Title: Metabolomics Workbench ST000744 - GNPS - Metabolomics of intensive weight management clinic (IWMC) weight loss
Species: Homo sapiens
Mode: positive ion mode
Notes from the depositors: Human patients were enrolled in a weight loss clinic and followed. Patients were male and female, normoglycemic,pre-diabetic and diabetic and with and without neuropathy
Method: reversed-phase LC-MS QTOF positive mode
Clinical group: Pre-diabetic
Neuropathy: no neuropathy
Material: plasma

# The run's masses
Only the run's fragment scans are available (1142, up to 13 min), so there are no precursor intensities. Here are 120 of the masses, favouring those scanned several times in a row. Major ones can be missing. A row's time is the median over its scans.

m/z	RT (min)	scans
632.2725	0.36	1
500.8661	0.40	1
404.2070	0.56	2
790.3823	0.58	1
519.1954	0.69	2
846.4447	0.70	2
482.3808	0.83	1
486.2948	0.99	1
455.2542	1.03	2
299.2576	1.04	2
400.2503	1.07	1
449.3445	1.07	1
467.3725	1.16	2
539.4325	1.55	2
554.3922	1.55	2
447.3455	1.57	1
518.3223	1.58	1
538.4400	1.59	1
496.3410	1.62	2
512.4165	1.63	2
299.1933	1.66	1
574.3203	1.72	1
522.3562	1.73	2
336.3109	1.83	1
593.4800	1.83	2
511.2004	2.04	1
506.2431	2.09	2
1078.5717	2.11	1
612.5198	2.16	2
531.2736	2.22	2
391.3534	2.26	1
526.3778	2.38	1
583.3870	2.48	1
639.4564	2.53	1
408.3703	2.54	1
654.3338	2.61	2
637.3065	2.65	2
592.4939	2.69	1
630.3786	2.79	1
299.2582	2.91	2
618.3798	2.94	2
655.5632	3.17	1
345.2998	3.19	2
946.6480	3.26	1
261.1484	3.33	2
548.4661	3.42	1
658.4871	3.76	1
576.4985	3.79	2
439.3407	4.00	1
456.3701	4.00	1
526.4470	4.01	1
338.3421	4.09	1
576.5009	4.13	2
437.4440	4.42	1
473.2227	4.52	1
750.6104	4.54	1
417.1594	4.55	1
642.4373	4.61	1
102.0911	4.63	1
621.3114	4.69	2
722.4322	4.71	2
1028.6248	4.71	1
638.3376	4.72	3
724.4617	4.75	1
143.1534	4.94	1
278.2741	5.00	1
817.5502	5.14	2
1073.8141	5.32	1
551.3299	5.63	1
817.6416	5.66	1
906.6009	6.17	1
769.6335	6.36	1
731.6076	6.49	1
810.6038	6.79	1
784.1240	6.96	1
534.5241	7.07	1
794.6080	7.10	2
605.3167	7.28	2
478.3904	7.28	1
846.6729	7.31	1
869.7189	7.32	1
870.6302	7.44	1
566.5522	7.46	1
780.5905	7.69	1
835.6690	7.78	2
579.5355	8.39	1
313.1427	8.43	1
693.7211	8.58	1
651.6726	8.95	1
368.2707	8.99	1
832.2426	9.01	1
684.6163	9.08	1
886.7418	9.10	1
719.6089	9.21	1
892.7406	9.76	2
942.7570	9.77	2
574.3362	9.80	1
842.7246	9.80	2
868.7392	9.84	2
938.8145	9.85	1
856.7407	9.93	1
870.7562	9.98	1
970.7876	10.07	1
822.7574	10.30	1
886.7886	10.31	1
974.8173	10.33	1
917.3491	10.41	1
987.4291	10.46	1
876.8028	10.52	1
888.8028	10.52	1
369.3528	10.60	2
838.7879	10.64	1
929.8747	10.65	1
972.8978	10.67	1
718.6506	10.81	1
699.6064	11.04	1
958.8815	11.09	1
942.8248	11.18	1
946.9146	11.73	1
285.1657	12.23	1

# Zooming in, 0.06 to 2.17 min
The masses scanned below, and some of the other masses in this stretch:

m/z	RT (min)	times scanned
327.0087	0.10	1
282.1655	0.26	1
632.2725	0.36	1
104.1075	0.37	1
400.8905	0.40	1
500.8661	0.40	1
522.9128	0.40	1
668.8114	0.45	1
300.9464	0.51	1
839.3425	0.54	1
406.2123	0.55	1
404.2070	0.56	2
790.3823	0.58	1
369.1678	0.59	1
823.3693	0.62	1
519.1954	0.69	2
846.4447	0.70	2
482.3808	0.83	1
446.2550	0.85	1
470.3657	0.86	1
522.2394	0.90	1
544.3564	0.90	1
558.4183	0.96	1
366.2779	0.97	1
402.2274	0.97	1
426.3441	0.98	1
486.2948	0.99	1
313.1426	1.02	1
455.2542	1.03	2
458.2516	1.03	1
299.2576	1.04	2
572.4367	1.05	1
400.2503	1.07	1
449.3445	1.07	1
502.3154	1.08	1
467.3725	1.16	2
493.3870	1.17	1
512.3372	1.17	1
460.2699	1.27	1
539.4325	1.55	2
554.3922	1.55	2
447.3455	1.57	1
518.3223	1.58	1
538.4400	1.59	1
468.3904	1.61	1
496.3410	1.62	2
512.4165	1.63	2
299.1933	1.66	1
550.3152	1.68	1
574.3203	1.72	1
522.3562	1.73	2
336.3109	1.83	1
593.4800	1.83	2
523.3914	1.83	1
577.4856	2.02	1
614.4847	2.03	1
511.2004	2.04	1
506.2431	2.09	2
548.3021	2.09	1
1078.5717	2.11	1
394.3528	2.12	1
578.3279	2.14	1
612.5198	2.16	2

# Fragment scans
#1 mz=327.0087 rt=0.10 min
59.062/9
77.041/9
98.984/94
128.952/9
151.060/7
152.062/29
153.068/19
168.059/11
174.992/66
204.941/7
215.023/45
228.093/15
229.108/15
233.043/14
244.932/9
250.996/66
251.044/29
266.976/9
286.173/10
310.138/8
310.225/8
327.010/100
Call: Best ion formula, uncertain: C9H19Cl3O4P+. This scan alone may not settle the call.

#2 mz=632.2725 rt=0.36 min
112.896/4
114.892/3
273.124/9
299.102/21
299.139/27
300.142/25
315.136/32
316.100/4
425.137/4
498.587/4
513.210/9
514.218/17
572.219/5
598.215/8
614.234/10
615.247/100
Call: Best ion formula, uncertain: C33H38N5O8+. This ion alone may not settle the call.
Assigned peaks:
  273.124: C15H17N2O3+
  299.102: C16H15N2O4+
  299.139: C17H19N2O3+
  300.142: C12H20N4O5+•
  315.136: C17H19N2O4+
  514.218: C26H32N3O8+ (C7H6N2 lost)
  614.234: C33H34N4O8+•
  615.247: C33H35N4O8+ (NH3 lost)

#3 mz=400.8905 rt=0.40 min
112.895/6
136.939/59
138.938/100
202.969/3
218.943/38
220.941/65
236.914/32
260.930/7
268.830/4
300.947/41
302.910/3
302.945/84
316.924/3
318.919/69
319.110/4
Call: Likely inorganic or metal-containing ion.

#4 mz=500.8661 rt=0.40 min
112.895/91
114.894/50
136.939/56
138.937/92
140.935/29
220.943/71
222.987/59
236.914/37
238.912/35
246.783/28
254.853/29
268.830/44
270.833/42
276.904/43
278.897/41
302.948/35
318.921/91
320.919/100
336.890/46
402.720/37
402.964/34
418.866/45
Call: Likely inorganic or metal-containing ion.

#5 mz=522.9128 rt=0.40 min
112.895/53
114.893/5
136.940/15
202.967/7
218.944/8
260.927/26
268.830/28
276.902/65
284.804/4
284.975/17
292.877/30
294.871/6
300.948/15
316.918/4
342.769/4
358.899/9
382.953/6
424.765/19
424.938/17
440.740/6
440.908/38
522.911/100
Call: Likely inorganic or metal-containing ion.

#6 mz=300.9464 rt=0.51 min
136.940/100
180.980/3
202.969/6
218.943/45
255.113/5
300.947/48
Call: Likely inorganic or metal-containing ion.

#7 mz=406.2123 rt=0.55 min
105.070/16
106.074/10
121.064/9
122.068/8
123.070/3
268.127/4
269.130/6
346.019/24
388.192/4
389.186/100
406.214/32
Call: Candidate ion formulas, none certain: C24H28N3O3+ 0.86. The first would be C24H27N3O3 as [M+H]+. Assuming C24H28N3O3+: fragments: 389.186 C24H25N2O3+, 269.130 C16H17N2O2+, 105.070 C8H9+. Neutral losses: NH3 to 389.186.

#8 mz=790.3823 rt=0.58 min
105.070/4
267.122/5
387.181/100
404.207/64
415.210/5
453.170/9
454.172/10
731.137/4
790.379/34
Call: Likely formula C22H26O6 ([2M+NH4]+, ion C44H56NO12+). This ion alone may not settle the call.
Assigned peaks:
  105.070: C8H9+
  267.122: C14H19O5+
  387.181: C22H27O6+
  404.207: C22H30NO6+
  415.210: C24H31O6+
  453.170: C29H25O5+
  454.172: C21H28NO10+
  790.379: C44H56NO12+ precursor

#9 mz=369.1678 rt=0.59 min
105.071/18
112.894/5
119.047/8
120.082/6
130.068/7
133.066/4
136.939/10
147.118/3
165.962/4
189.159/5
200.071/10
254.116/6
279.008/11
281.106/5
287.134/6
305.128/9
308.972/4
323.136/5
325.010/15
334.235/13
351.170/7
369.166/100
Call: Unknown.

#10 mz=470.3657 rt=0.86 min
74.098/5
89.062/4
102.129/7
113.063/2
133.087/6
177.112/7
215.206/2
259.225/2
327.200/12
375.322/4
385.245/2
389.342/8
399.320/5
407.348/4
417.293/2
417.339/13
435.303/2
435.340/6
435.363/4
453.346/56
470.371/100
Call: Small ions: 133.087 C6H13O3+, 102.129 C6H16N+.

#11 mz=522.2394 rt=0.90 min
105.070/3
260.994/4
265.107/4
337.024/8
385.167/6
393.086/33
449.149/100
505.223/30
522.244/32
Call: Candidate ion formulas, none certain: C32H32N3O4+ 0.12.

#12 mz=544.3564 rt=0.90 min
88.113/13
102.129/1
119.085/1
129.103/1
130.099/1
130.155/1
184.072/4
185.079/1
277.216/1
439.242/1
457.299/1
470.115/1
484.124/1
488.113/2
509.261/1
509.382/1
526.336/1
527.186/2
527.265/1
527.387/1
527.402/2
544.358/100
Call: Small ions: 129.103 C6H13N2O+, 119.085 C9H11+, 88.113 C5H14N+.

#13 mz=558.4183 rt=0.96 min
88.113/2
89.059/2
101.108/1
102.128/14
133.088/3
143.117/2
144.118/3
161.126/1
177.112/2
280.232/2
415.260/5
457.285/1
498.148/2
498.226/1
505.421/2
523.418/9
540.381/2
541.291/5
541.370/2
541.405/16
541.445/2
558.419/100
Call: Small ions: 102.128 C6H16N+, 101.108 C5H13N2+, 88.113 C5H14N+.

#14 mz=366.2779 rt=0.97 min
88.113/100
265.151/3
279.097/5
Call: Candidate ion formulas, none certain: C25H36NO+ 0.33. Small ions: 88.113 C5H14N+.

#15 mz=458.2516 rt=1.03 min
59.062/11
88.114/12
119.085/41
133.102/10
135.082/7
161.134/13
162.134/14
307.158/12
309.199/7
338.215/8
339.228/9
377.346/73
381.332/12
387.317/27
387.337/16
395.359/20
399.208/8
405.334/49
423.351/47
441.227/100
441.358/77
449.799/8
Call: Small ions: 133.102 C10H13+, 119.085 C9H11+.

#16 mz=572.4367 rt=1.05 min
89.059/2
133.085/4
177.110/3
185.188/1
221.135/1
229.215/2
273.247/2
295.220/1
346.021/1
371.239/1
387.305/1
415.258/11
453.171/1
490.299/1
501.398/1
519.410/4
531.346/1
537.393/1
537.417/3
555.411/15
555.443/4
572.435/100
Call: Best ion formula, uncertain: C28H62NO10+. This scan alone may not settle the call.

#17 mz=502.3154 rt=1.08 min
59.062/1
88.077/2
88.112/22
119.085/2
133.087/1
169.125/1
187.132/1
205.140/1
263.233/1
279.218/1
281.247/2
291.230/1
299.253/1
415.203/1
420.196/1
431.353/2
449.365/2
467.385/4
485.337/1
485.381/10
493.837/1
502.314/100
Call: Small ions: 119.085 C9H11+, 88.112 C5H14N+.

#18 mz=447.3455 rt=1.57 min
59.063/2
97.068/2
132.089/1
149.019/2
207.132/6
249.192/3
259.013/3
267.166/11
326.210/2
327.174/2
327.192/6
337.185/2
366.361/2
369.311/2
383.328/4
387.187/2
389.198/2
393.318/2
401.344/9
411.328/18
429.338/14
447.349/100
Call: Best ion formula, uncertain: C28H47O4+. This scan alone may not settle the call.

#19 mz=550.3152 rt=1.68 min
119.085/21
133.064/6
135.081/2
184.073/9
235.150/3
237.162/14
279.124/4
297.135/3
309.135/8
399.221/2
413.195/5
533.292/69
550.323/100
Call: Small ions: 119.085 C9H11+.

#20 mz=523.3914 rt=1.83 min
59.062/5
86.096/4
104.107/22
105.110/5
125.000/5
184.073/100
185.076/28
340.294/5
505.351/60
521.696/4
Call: A weak lead: LPC O-18:2, C26H52NO6P, [M+NH4]+.
Assigned peaks:
  104.107: C5H14NO+
  125.000: C2H6O4P+
  184.073: C5H15NO4P+

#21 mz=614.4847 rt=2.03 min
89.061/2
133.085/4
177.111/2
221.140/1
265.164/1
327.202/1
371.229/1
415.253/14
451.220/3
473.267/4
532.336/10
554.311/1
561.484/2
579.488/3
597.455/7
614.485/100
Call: Likely formula C31H64O10 ([M+NH4]+, ion C31H68NO10+).

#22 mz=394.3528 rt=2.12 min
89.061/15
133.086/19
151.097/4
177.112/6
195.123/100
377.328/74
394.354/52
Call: Likely formula C21H44O5 ([M+NH4]+, ion C21H48NO5+). Likely class: Organooxygen compounds.
Structure candidates for C21H44O5 [M+NH4]+, most likely first:
  26% 2-[2-[2-(2-tridecoxyethoxy)ethoxy]ethoxy]ethanol, CCCCCCCCCCCCCOCCOCCOCCOCCO
  3% 2-[2-[2-[2-(11-methyldodecoxy)ethoxy]ethoxy]ethoxy]ethanol, CC(C)CCCCCCCCCCOCCOCCOCCOCCO
  71% none of these
Assigned peaks:
  151.097: C6H15O4+
  195.123: C8H19O5+ (C13H29N lost)
  377.328: C21H45O5+ (NH3 lost)
  394.354: C21H48NO5+ precursor

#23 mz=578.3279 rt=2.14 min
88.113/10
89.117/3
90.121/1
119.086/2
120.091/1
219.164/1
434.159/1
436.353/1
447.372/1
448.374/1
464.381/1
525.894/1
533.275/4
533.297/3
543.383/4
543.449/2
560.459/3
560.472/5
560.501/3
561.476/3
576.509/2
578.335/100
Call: Small ions: 119.086 C9H11+.

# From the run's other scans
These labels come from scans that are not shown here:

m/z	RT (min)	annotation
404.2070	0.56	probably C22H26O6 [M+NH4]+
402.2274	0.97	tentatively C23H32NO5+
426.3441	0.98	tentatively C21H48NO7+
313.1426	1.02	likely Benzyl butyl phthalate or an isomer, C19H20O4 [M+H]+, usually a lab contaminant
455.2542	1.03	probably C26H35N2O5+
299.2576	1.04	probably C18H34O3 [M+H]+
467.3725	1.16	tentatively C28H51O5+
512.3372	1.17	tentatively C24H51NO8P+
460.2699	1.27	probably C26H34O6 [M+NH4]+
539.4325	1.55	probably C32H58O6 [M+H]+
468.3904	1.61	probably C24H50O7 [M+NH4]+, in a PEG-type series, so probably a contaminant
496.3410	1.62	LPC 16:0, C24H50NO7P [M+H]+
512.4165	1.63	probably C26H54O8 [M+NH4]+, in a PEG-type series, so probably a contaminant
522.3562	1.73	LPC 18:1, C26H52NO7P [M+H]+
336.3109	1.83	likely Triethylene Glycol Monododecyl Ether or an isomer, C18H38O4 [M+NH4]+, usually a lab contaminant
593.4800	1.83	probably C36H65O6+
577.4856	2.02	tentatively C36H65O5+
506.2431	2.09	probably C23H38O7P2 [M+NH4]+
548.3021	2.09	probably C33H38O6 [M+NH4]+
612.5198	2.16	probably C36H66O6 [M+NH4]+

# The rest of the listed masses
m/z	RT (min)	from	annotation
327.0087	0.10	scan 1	tentatively C9H19Cl3O4P+
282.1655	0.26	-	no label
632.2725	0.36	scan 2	tentatively C33H38N5O8+
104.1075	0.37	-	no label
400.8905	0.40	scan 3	probably an inorganic or metal-containing ion
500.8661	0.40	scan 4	probably an inorganic or metal-containing ion
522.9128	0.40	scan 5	probably an inorganic or metal-containing ion
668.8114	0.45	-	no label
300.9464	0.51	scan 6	probably an inorganic or metal-containing ion
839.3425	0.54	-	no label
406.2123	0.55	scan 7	no label
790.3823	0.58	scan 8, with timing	probably [2M+NH4]+ of the molecule that gives 404.2070 (C22H26O6)
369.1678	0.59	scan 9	no label
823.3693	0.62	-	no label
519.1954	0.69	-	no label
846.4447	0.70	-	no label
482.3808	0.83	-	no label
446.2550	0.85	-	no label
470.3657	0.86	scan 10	no label
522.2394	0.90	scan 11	no label
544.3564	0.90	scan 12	no label
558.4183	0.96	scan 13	no label
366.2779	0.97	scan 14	no label
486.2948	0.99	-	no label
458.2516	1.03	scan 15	no label
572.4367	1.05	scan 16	tentatively C28H62NO10+
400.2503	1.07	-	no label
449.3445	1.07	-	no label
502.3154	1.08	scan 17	no label
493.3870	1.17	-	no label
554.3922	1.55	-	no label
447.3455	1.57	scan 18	tentatively C28H47O4+
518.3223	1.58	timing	probably [M+Na]+ of the molecule that gives 496.3410 (LPC 16:0)
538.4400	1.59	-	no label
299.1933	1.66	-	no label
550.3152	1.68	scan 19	no label
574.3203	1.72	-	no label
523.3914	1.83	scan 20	tentatively LPC O-18:2, C26H52NO6P [M+NH4]+
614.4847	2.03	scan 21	probably C31H64O10 [M+NH4]+, in a PEG-type series, so probably a contaminant
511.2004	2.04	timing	probably [M+Na]+ of the molecule that gives 506.2431 (C23H38O7P2)
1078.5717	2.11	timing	probably [2M+NH4]+ of the molecule that gives 548.3021 (C33H38O6)
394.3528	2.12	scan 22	probably C21H44O5 [M+NH4]+, in a PEG-type series, so probably a contaminant
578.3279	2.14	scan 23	no label

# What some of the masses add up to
- At 0.56 min, 2 masses probably come from one molecule, C22H26O6: 404.2070 [M+NH4]+ and 790.3823 [2M+NH4]+.
- At 1.62 min, 2 masses probably come from one molecule, LPC 16:0 (C24H50NO7P): 496.3410 [M+H]+ and 518.3223 [M+Na]+.
- At 2.09 min, 2 masses probably come from one molecule, C23H38O7P2: 506.2431 [M+NH4]+ and 511.2004 [M+Na]+.
- At 2.09 min, 2 masses probably come from one molecule, C33H38O6: 548.3021 [M+NH4]+ and 1078.5717 [2M+NH4]+.